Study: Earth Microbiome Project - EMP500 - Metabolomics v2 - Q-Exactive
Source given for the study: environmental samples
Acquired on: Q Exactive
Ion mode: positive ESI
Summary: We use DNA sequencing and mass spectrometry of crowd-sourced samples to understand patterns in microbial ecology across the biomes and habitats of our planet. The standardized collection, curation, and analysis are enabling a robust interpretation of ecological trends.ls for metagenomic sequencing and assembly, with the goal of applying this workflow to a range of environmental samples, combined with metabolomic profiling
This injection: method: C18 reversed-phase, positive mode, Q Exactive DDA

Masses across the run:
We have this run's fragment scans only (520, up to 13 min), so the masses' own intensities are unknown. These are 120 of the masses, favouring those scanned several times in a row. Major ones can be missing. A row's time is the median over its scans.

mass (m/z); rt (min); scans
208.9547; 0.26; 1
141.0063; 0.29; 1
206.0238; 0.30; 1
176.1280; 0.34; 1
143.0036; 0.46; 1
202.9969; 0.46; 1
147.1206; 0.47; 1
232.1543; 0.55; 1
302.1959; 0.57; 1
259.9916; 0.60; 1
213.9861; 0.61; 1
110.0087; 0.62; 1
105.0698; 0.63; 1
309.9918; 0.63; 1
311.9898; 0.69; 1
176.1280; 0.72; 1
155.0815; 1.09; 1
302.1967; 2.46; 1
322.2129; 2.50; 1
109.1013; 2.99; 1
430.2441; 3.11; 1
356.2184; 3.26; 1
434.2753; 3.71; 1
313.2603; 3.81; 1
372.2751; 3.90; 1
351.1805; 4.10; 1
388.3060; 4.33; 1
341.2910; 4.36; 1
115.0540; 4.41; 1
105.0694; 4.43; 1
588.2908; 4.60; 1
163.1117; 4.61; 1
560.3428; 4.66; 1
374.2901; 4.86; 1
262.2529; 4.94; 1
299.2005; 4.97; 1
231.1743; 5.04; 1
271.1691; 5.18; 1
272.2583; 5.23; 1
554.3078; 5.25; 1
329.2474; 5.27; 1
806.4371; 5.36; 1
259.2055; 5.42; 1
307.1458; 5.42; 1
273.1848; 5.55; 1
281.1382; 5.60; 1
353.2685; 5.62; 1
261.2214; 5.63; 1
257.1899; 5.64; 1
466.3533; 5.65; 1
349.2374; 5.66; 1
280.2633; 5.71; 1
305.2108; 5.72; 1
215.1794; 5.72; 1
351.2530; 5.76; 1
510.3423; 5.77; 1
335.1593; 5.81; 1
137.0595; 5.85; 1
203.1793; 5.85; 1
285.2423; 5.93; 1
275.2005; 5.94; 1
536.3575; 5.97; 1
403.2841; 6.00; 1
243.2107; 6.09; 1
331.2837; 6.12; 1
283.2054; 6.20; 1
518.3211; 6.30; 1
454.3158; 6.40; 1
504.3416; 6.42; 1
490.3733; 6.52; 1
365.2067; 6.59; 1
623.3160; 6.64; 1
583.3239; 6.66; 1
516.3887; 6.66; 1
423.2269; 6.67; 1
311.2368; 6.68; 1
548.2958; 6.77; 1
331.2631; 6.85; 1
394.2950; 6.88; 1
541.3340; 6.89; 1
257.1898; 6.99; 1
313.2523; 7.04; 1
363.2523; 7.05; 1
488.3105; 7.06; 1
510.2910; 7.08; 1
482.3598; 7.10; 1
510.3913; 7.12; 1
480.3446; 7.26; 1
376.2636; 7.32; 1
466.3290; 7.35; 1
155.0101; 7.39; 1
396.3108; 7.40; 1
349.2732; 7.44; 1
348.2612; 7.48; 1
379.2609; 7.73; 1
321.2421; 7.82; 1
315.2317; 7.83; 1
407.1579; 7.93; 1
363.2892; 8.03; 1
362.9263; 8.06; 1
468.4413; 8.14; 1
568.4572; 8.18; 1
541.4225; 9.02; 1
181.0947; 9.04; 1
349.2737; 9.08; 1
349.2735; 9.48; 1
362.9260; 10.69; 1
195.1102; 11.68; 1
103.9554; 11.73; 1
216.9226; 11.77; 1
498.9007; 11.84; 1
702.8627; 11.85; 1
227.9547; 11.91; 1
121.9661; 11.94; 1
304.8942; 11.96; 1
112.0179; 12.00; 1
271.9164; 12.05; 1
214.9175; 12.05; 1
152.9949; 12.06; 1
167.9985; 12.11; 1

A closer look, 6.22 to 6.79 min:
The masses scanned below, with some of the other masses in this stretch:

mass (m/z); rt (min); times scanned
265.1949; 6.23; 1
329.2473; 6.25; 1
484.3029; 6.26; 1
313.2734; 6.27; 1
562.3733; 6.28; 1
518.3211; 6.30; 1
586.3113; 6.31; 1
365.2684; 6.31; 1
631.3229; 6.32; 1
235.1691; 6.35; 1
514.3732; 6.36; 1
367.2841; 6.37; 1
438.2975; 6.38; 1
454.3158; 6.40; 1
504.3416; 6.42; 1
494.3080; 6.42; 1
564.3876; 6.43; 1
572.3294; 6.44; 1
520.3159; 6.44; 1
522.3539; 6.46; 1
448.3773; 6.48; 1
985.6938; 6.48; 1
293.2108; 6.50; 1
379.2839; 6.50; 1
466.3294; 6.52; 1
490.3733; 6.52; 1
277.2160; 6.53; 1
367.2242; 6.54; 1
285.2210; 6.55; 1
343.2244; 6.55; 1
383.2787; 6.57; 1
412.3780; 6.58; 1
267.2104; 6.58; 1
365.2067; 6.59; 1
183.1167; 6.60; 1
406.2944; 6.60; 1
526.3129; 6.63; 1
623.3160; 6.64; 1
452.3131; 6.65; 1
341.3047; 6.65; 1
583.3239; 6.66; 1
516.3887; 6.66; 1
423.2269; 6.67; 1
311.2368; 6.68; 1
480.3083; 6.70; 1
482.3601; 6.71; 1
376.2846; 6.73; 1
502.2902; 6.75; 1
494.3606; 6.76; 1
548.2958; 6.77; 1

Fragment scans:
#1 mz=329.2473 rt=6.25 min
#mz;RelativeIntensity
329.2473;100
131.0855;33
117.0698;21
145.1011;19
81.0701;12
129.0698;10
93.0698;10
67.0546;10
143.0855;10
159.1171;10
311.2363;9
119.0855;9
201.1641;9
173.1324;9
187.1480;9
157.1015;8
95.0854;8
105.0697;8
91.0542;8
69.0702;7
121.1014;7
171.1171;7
Ion formula C22H33O2+; adduct and structure open. (p = 1.00).
Assigned peaks: m/z 329.2473 C22H33O2+ precursor; m/z 311.2363 C22H31O+ loss of H2O; m/z 201.1641 C15H21+; m/z 187.1480 C14H19+; m/z 173.1324 C13H17+; m/z 171.1171 C13H15+; m/z 159.1171 C12H15+; m/z 157.1015 C12H13+; m/z 145.1011 C11H13+; m/z 143.0855 C11H11+; m/z 131.0855 C10H11+; m/z 129.0698 C10H9+; m/z 121.1014 C9H13+; m/z 119.0855 C9H11+; m/z 117.0698 C9H9+; m/z 105.0697 C8H9+; m/z 95.0854 C7H11+; m/z 93.0698 C7H9+; m/z 91.0542 C7H7+; m/z 81.0701 C6H9+; m/z 69.0702 C5H9+; m/z 67.0546 C5H7+

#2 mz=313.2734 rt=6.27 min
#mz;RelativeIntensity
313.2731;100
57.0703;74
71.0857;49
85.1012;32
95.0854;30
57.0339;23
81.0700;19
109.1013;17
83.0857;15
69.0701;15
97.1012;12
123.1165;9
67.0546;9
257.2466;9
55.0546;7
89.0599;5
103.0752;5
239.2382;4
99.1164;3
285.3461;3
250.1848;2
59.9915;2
Ion formula C19H37O3+; adduct and structure open. (p = 1.00). Likely class: Glycerolipids.
Assigned peaks: m/z 313.2731 C19H37O3+ precursor; m/z 257.2466 C16H33O2+ loss of C3H4O; m/z 123.1165 C9H15+; m/z 109.1013 C8H13+; m/z 103.0752 C5H11O2+; m/z 99.1164 C7H15+; m/z 97.1012 C7H13+; m/z 95.0854 C7H11+; m/z 85.1012 C6H13+; m/z 83.0857 C6H11+; m/z 81.0700 C6H9+; m/z 71.0857 C5H11+; m/z 69.0701 C5H9+; m/z 67.0546 C5H7+; m/z 57.0703 C4H9+; m/z 57.0339 C3H5O+; m/z 55.0546 C4H7+

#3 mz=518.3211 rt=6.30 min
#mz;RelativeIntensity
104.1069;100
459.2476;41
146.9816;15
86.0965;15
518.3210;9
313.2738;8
[M+Na]+ of LPC 16:0, C24H50NO7P; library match, given at the level the spectrum supports. Branching and the place of the chain on the backbone are not determined.
Assigned peaks: m/z 518.3210 C24H50NNaO7P+ precursor; m/z 459.2476 C21H41NaO7P+ loss of C3H9N; m/z 313.2738 C19H37O3+; m/z 146.9816 C2H5NaO4P+; m/z 104.1069 C5H14NO+; m/z 86.0965 C5H12N+

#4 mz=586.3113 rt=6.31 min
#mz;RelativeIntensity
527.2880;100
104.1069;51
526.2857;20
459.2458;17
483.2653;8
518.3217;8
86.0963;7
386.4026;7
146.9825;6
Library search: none. No formula scored well. Small ions: 104.1069 C5H14NO+, 86.0963 C5H12N+. Possible markers: 104.1069 (choline).

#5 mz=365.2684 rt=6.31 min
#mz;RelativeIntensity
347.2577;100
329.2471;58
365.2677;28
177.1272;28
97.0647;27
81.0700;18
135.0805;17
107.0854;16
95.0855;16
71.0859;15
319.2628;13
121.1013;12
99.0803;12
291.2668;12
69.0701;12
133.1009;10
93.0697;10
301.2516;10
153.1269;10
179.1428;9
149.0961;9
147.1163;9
Ion C22H37O4+, likely [M+H]+ of C22H36O4; structure open. (p = 0.80).
Assigned peaks: m/z 365.2677 C22H37O4+ precursor; m/z 347.2577 C22H35O3+ loss of H2O; m/z 329.2471 C22H33O2+ loss of 2 H2O; m/z 319.2628 C21H35O2+ loss of CH2O2; m/z 301.2516 C21H33O+ loss of CH2O2 + H2O; m/z 179.1428 C12H19O+; m/z 177.1272 C12H17O+; m/z 153.1269 C10H17O+; m/z 149.0961 C10H13O+; m/z 147.1163 C11H15+; m/z 135.0805 C9H11O+; m/z 133.1009 C10H13+; m/z 121.1013 C9H13+; m/z 107.0854 C8H11+; m/z 99.0803 C6H11O+; m/z 97.0647 C6H9O+; m/z 95.0855 C7H11+; m/z 93.0697 C7H9+; m/z 81.0700 C6H9+; m/z 71.0859 C5H11+; m/z 69.0701 C5H9+

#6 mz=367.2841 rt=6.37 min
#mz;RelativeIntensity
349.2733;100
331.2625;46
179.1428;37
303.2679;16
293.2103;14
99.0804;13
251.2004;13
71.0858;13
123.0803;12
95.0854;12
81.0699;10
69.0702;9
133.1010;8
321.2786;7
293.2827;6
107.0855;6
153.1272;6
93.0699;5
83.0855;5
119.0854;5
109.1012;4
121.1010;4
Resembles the [M+H]+ spectrum of FA 18:2;O (m/z 297.2424); the precursor differs by +C4H6O. 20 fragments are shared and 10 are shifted. Ion C22H39O4+, neutral C22H38O4. The link is tentative.
Assigned peaks: m/z 349.2733 C22H37O3+ loss of H2O; m/z 331.2625 C22H35O2+ loss of 2 H2O; m/z 321.2786 C21H37O2+ loss of CH2O2; m/z 303.2679 C21H35O+ loss of CH2O2 + H2O; m/z 293.2103 C18H29O3+ loss of C4H10O; m/z 251.2004 C16H27O2+; m/z 179.1428 C12H19O+; m/z 153.1272 C10H17O+; m/z 133.1010 C10H13+; m/z 121.1010 C9H13+; m/z 119.0854 C9H11+; m/z 109.1012 C8H13+; m/z 107.0855 C8H11+; m/z 99.0804 C6H11O+; m/z 95.0854 C7H11+; m/z 93.0699 C7H9+; m/z 83.0855 C6H11+; m/z 81.0699 C6H9+

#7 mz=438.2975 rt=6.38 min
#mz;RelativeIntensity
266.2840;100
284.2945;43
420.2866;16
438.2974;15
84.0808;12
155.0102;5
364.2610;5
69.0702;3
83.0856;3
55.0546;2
C21H44NO6P, seen as [M+H]+: LPE O-16:1. The chain is known only by its carbons and double bonds.
Assigned peaks: m/z 438.2974 C21H45NO6P+ precursor; m/z 420.2866 C21H43NO5P+ loss of H2O; m/z 364.2610 C18H39NO4P+ loss of C3H6O2; m/z 284.2945 C18H38NO+; m/z 266.2840 C18H36N+; m/z 155.0102 C3H8O5P+; m/z 84.0808 C5H10N+; m/z 83.0856 C6H11+

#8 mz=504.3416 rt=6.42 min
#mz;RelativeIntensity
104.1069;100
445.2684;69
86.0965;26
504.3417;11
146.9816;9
Tentatively the lipid LPC O-16:0 (C24H52NO6P, [M+Na]+). (p = 0.64).
Assigned peaks: m/z 504.3417 C24H52NNaO6P+ precursor; m/z 445.2684 C21H43NaO6P+ loss of C3H9N; m/z 146.9816 C2H5NaO4P+; m/z 104.1069 C5H14NO+; m/z 86.0965 C5H12N+

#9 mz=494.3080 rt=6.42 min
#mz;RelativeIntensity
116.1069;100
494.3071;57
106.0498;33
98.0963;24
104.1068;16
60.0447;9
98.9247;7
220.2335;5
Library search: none. Ranked ion formulas (unconfirmed): C25H45NNaO7+, score 0.20. Small ions: 116.1069 C6H14NO+, 106.0498 C3H8NO3+, 104.1068 C5H14NO+, 98.0963 C6H12N+, 60.0447 C2H6NO+. Possible markers: 104.1068 (choline).

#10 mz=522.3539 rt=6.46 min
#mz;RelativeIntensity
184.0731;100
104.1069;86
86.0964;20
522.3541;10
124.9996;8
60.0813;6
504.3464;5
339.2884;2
Level 3: LPC 18:1 | C26H52NO7P | [M+H]+. Double-bond position and branching are not determined.
Assigned peaks: m/z 522.3541 C26H53NO7P+ precursor; m/z 184.0731 C5H15NO4P+; m/z 124.9996 C2H6O4P+; m/z 104.1069 C5H14NO+; m/z 86.0964 C5H12N+; m/z 60.0813 C3H10N+

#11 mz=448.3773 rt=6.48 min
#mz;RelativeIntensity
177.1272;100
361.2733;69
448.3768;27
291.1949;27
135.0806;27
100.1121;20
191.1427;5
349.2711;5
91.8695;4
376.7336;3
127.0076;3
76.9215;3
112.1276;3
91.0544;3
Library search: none. Ranked ion formulas (unconfirmed): C28H50NO3+, score 0.62. If right, neutral C28H49NO3, [M+H]+. If C28H50NO3+: assigned product ions: 361.2733 C23H37O3+, 291.1949 C18H27O3+, 191.1427 C13H19O+, 177.1272 C12H17O+, 135.0806 C9H11O+, 100.1121 C6H14N+.

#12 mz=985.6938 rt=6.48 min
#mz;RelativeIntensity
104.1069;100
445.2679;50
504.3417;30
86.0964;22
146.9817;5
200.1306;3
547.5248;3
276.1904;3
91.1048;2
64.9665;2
Appears at about the same time as scan 8, and together they fit one molecule, C24H52NO6P, as [M+Na]+ there and [2M+Na]+ here. That would make the ion C48H104N2NaO12P2+.
Assigned peaks: m/z 504.3417 C24H52NNaO6P+; m/z 104.1069 C5H14NO+; m/z 86.0964 C5H12N+

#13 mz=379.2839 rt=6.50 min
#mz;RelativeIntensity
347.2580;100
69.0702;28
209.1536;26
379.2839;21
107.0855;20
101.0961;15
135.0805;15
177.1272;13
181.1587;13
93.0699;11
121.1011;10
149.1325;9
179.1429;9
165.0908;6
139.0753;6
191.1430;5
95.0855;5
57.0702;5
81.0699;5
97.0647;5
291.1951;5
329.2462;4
Ion formula C23H39O4+; adduct and structure open. (p = 0.99).
Assigned peaks: m/z 379.2839 C23H39O4+ precursor; m/z 347.2580 C22H35O3+ loss of CH4O; m/z 291.1951 C18H27O3+ loss of C5H12O; m/z 209.1536 C13H21O2+; m/z 191.1430 C13H19O+; m/z 181.1587 C12H21O+; m/z 179.1429 C12H19O+; m/z 177.1272 C12H17O+; m/z 165.0908 C10H13O2+; m/z 149.1325 C11H17+; m/z 139.0753 C8H11O2+; m/z 135.0805 C9H11O+; m/z 121.1011 C9H13+; m/z 107.0855 C8H11+; m/z 101.0961 C6H13O+; m/z 97.0647 C6H9O+; m/z 95.0855 C7H11+; m/z 93.0699 C7H9+; m/z 81.0699 C6H9+; m/z 69.0702 C5H9+; m/z 57.0702 C4H9+

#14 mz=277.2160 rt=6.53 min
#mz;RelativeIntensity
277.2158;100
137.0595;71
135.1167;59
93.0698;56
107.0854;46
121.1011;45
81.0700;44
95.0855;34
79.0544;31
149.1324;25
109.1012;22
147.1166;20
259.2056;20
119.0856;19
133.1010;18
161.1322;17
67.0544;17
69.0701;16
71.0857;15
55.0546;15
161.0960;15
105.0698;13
Ion formula C18H29O2+; adduct and structure open. (p = 1.00).
Assigned peaks: m/z 277.2158 C18H29O2+ precursor; m/z 259.2056 C18H27O+ loss of H2O; m/z 161.1322 C12H17+; m/z 161.0960 C11H13O+; m/z 149.1324 C11H17+; m/z 147.1166 C11H15+; m/z 137.0595 C8H9O2+; m/z 135.1167 C10H15+; m/z 133.1010 C10H13+; m/z 121.1011 C9H13+; m/z 119.0856 C9H11+; m/z 109.1012 C8H13+; m/z 107.0854 C8H11+; m/z 105.0698 C8H9+; m/z 95.0855 C7H11+; m/z 93.0698 C7H9+; m/z 81.0700 C6H9+; m/z 79.0544 C6H7+; m/z 71.0857 C5H11+; m/z 69.0701 C5H9+; m/z 67.0544 C5H7+; m/z 55.0546 C4H7+

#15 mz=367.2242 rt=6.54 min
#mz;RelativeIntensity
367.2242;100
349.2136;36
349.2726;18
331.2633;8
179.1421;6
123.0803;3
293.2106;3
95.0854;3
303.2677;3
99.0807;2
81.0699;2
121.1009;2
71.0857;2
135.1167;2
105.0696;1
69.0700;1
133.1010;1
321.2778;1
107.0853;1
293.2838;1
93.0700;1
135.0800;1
Ion formula C22H32NaO3+; adduct and structure open. This ion alone may not settle the call. (p = 0.92).
Assigned peaks: m/z 367.2242 C22H32NaO3+ precursor; m/z 349.2136 C22H30NaO2+ loss of H2O; m/z 293.2106 C18H29O3+ loss of C4H3Na; m/z 179.1421 C12H19O+; m/z 135.1167 C10H15+; m/z 123.0803 C8H11O+; m/z 121.1009 C9H13+; m/z 99.0807 C6H11O+; m/z 95.0854 C7H11+; m/z 81.0699 C6H9+; m/z 71.0857 C5H11+

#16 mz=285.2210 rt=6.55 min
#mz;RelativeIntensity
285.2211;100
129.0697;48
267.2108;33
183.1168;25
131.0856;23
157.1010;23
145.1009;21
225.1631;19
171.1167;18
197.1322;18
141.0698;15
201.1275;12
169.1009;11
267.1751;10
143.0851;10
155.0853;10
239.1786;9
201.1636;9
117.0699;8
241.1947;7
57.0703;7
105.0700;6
Ion formula C20H29O+; adduct and structure open. (p = 1.00).
Assigned peaks: m/z 285.2211 C20H29O+ precursor; m/z 267.2108 C20H27+ loss of H2O; m/z 241.1947 C18H25+ loss of C2H4O; m/z 239.1786 C18H23+ loss of C2H6O; m/z 225.1631 C17H21+ loss of C3H8O; m/z 201.1636 C15H21+ loss of C5H8O; m/z 201.1275 C14H17O+ loss of C6H12; m/z 197.1322 C15H17+ loss of C5H12O; m/z 183.1168 C14H15+; m/z 171.1167 C13H15+; m/z 169.1009 C13H13+; m/z 157.1010 C12H13+; m/z 155.0853 C12H11+; m/z 145.1009 C11H13+; m/z 143.0851 C11H11+; m/z 141.0698 C11H9+; m/z 131.0856 C10H11+; m/z 129.0697 C10H9+; m/z 117.0699 C9H9+; m/z 105.0700 C8H9+; m/z 57.0703 C4H9+

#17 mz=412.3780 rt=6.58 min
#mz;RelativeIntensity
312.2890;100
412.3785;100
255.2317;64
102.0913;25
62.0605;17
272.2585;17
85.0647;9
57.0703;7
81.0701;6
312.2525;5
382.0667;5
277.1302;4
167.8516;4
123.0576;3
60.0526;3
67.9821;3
Ion C25H50NO3+, likely [M+H]+ of C25H49NO3; structure open. (p = 0.88).
Assigned peaks: m/z 412.3785 C25H50NO3+ precursor; m/z 312.2890 C19H38NO2+; m/z 312.2525 C18H34NO3+; m/z 272.2585 C16H34NO2+; m/z 255.2317 C16H31O2+; m/z 102.0913 C5H12NO+; m/z 85.0647 C5H9O+; m/z 81.0701 C6H9+; m/z 62.0605 C2H8NO+; m/z 57.0703 C4H9+
Structure candidates for C25H49NO3 [M+H]+, most likely first: CCCCCCCCCCCCCC(=O)OCCN1C(C)(C)CC(O)CC1(C)C (in silico) (0.18); none of these (0.82)

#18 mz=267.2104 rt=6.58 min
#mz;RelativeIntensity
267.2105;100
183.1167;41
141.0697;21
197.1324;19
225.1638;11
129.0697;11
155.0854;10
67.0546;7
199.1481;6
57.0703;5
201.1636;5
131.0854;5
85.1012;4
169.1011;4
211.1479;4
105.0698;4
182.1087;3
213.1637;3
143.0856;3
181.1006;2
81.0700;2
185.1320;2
Ion formula C20H27+; adduct and structure open. (p = 0.97).
Assigned peaks: m/z 267.2105 C20H27+ precursor; m/z 225.1638 C17H21+ loss of C3H6; m/z 213.1637 C16H21+ loss of C4H6; m/z 211.1479 C16H19+ loss of C4H8; m/z 201.1636 C15H21+ loss of C5H6; m/z 199.1481 C15H19+ loss of C5H8; m/z 197.1324 C15H17+ loss of C5H10; m/z 185.1320 C14H17+ loss of C6H10; m/z 183.1167 C14H15+ loss of C6H12; m/z 181.1006 C14H13+ loss of C6H14; m/z 169.1011 C13H13+ loss of C7H14; m/z 155.0854 C12H11+; m/z 143.0856 C11H11+; m/z 141.0697 C11H9+; m/z 131.0854 C10H11+; m/z 129.0697 C10H9+; m/z 105.0698 C8H9+; m/z 85.1012 C6H13+; m/z 81.0700 C6H9+; m/z 67.0546 C5H7+; m/z 57.0703 C4H9+

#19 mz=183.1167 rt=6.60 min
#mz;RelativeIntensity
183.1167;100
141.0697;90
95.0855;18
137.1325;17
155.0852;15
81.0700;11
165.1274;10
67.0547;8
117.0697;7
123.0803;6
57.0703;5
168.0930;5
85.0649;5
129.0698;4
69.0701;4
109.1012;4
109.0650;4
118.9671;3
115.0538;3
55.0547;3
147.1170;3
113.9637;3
Ion formula C14H15+; adduct and structure open. (p = 0.99).
Assigned peaks: m/z 183.1167 C14H15+ precursor; m/z 155.0852 C12H11+ loss of C2H4; m/z 141.0697 C11H9+ loss of C3H6; m/z 129.0698 C10H9+ loss of C4H6; m/z 117.0697 C9H9+ loss of C5H6; m/z 95.0855 C7H11+ loss of C7H4; m/z 81.0700 C6H9+; m/z 69.0701 C5H9+; m/z 67.0547 C5H7+; m/z 57.0703 C4H9+

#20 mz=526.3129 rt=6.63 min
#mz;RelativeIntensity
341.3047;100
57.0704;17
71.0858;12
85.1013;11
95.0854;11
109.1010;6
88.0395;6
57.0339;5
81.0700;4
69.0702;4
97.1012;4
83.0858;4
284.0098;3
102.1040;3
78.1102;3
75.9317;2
Ion formula C24H49NO9P+; adduct and structure open. (p = 1.00). Likely class: Glycerophospholipids.
Assigned peaks: m/z 341.3047 C21H41O3+; m/z 109.1010 C8H13+; m/z 95.0854 C7H11+; m/z 88.0395 C3H6NO2+; m/z 85.1013 C6H13+; m/z 81.0700 C6H9+; m/z 71.0858 C5H11+; m/z 69.0702 C5H9+; m/z 57.0704 C4H9+; m/z 57.0339 C3H5O+

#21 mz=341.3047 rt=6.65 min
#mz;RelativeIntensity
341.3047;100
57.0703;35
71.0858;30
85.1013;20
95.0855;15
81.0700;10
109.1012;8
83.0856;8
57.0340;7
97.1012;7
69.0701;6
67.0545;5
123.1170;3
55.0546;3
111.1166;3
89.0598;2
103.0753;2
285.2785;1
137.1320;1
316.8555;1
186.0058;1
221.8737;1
Ion formula C21H41O3+; adduct and structure open. (p = 1.00). Likely class: Glycerolipids. Possibly formed in the source.
Assigned peaks: m/z 341.3047 C21H41O3+ precursor; m/z 123.1170 C9H15+; m/z 111.1166 C8H15+; m/z 109.1012 C8H13+; m/z 103.0753 C5H11O2+; m/z 97.1012 C7H13+; m/z 95.0855 C7H11+; m/z 85.1013 C6H13+; m/z 83.0856 C6H11+; m/z 81.0700 C6H9+; m/z 71.0858 C5H11+; m/z 69.0701 C5H9+; m/z 67.0545 C5H7+; m/z 57.0703 C4H9+; m/z 57.0340 C3H5O+; m/z 55.0546 C4H7+

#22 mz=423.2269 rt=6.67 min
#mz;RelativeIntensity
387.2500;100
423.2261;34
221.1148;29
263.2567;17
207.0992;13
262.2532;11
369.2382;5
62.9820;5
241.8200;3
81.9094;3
Ion C22H37ClNaO4+, likely [M+Na]+ of C22H37ClO4; structure open. (p = 0.95).
Assigned peaks: m/z 423.2261 C22H37ClNaO4+ precursor; m/z 387.2500 C22H36NaO4+ loss of HCl; m/z 221.1148 C11H18NaO3+; m/z 207.0992 C10H16NaO3+
Structure candidates for C22H37ClO4 [M+Na]+, most likely first: nocloprost, CCCCC(C)(C)C(O)C=CC1C(O)CC(Cl)C1CC=CCCCC(=O)O (0.39); CCC1(C(O)CC=CC2C(O)CC(Cl)C2CCCCCCC(=O)O)CCC1 (0.12); CC(C)=CCC(C)C(O)C=CC1C(O)CC(Cl)C1CCCCCCC(=O)O (0.07); CCCCC(C)(C)C(O)C=CC1(O)CCC(Cl)C1CC=CCCCC(=O)O (0.05); CCCCCC(C)(O)C=CC1C(O)CC(Cl)C1CC=CCCCC(=O)OC (0.04); none of these (0.33)

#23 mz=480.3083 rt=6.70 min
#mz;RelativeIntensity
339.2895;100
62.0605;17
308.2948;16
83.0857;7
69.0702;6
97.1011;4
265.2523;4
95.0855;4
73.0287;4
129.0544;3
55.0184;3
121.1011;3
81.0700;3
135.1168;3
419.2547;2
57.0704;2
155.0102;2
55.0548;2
[M+H]+ of LPE 18:1, C23H46NO7P (rule-based lipid annotation).
Assigned peaks: m/z 339.2895 C21H39O3+; m/z 308.2948 C20H38NO+; m/z 265.2523 C18H33O+; m/z 97.1011 C7H13+; m/z 83.0857 C6H11+; m/z 69.0702 C5H9+; m/z 62.0605 C2H8NO+

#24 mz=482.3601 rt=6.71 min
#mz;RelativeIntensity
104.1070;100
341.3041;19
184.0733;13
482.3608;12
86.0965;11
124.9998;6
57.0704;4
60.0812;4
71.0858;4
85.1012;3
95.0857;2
Lipid LPC O-16:0 (C24H52NO6P, [M+H]+), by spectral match.
Assigned peaks: m/z 482.3608 C24H53NO6P+ precursor; m/z 184.0733 C5H15NO4P+; m/z 124.9998 C2H6O4P+; m/z 104.1070 C5H14NO+; m/z 86.0965 C5H12N+; m/z 85.1012 C6H13+; m/z 71.0858 C5H11+; m/z 60.0812 C3H10N+; m/z 57.0704 C4H9+

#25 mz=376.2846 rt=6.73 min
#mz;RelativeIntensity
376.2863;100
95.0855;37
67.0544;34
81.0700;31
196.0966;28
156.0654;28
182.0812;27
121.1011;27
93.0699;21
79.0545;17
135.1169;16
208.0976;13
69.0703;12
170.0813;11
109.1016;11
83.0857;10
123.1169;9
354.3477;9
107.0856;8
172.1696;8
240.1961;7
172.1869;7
Ion formula C23H38NO3+; adduct and structure open. (p = 0.97).
Assigned peaks: m/z 376.2863 C23H38NO3+ precursor; m/z 240.1961 C14H26NO2+; m/z 208.0976 C11H14NO3+; m/z 196.0966 C10H14NO3+; m/z 182.0812 C9H12NO3+; m/z 172.1696 C10H22NO+; m/z 170.0813 C8H12NO3+; m/z 156.0654 C7H10NO3+; m/z 135.1169 C10H15+; m/z 123.1169 C9H15+; m/z 121.1011 C9H13+; m/z 109.1016 C8H13+; m/z 107.0856 C8H11+; m/z 95.0855 C7H11+; m/z 93.0699 C7H9+; m/z 83.0857 C6H11+; m/z 81.0700 C6H9+; m/z 79.0545 C6H7+; m/z 69.0703 C5H9+; m/z 67.0544 C5H7+

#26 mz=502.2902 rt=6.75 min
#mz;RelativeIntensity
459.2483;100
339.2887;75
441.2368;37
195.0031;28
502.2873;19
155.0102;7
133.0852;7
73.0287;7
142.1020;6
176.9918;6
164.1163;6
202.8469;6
Elutes with scan 23, and the two masses fit one molecule, C23H46NO7P, as [M+H]+ there and [M+Na]+ here. So this ion is probably C23H46NNaO7P+.
Assigned peaks: m/z 502.2873 C23H46NNaO7P+ precursor; m/z 459.2483 C21H41NaO7P+ loss of C2H5N; m/z 441.2368 C21H39NaO6P+ loss of C2H7NO; m/z 339.2887 C21H39O3+; m/z 195.0031 C3H9NaO6P+; m/z 176.9918 C3H7NaO5P+; m/z 133.0852 C6H13O3+; m/z 73.0287 C3H5O2+

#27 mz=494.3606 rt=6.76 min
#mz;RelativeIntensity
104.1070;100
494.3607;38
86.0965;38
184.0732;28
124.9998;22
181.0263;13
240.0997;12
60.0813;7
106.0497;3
Lipid LPC O-17:1 (C25H52NO6P, [M+H]+); chains and positions are not fixed. (p = 0.98).
Assigned peaks: m/z 494.3607 C25H53NO6P+ precursor; m/z 240.0997 C8H19NO5P+; m/z 184.0732 C5H15NO4P+; m/z 181.0263 C5H10O5P+; m/z 124.9998 C2H6O4P+; m/z 104.1070 C5H14NO+; m/z 86.0965 C5H12N+; m/z 60.0813 C3H10N+

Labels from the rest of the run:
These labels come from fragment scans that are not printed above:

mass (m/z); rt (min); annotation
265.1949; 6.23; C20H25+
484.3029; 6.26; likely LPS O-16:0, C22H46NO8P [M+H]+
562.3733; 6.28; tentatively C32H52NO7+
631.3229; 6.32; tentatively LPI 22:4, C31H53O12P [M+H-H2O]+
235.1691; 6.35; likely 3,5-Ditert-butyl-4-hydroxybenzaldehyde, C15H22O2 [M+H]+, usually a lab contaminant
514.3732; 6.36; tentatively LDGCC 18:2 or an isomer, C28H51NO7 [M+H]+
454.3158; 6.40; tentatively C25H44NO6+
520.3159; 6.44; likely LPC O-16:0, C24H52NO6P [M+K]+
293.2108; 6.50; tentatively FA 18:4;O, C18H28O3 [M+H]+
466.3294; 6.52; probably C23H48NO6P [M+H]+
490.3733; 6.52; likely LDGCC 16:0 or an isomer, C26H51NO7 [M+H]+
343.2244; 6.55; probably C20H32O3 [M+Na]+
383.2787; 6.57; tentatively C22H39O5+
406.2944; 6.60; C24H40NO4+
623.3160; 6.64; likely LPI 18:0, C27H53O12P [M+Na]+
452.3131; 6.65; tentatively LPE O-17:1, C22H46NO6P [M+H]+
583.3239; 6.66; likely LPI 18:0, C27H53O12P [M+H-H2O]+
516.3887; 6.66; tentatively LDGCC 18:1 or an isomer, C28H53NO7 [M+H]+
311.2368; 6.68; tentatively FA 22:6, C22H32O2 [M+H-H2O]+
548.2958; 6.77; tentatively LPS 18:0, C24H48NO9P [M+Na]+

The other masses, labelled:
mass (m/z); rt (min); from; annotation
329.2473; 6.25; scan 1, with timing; probably [M+H-2H2O]+ of the molecule that gives 365.2684 (C22H36O4)
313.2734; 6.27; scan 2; C19H37O3+
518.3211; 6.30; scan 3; putatively LPC 16:0, C24H50NO7P [M+Na]+
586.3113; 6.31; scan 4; unassigned
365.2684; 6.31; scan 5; probably C22H36O4 [M+H]+
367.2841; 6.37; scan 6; probably C22H38O4 [M+H]+
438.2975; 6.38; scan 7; putatively LPE O-16:1, C21H44NO6P [M+H]+
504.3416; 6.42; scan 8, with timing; tentatively LPC O-16:0, C24H52NO6P [M+Na]+, though it may just be [M+H-H2O]+ of the molecule that gives 522.3539 (LPC 18:1)
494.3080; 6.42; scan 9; unassigned
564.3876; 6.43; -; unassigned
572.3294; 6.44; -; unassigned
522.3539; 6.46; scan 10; LPC 18:1, C26H52NO7P [M+H]+
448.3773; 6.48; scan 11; unassigned
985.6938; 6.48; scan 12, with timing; probably [2M+Na]+ of the molecule that gives 520.3159 (likely LPC O-16:0)
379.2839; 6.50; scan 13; C23H39O4+
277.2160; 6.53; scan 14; C18H29O2+
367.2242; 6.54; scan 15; probably C22H32NaO3+
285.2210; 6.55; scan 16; C20H29O+
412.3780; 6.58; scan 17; probably C25H49NO3 [M+H]+
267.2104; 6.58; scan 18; C20H27+
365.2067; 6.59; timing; probably [M+2Na-H]+ of the molecule that gives 343.2244 (C20H32O3)
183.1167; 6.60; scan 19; C14H15+
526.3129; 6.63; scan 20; C24H49NO9P+
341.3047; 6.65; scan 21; C21H41O3+
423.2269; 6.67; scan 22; probably C22H37ClO4 [M+Na]+
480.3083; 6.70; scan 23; LPE 18:1, C23H46NO7P [M+H]+
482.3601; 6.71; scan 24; putatively LPC O-16:0, C24H52NO6P [M+H]+
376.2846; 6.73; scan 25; C23H38NO3+
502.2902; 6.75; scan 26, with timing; probably [M+Na]+ of the molecule that gives 480.3083 (LPE 18:1)
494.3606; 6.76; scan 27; LPC O-17:1, C25H52NO6P [M+H]+

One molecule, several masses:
- At 6.31 min, 2 masses probably come from one molecule, C22H36O4: 365.2684 [M+H]+ and 329.2473 [M+H-2H2O]+.
- At 6.44 min, 2 masses probably come from one molecule, likely LPC O-16:0 (C24H52NO6P): 520.3159 [M+K]+ and 985.6938 [2M+Na]+.
- At 6.55 min, 2 masses probably come from one molecule, C20H32O3: 343.2244 [M+Na]+ and 365.2067 [M+2Na-H]+.
- At 6.70 min, 2 masses probably come from one molecule, LPE 18:1 (C23H46NO7P): 480.3083 [M+H]+ and 502.2902 [M+Na]+.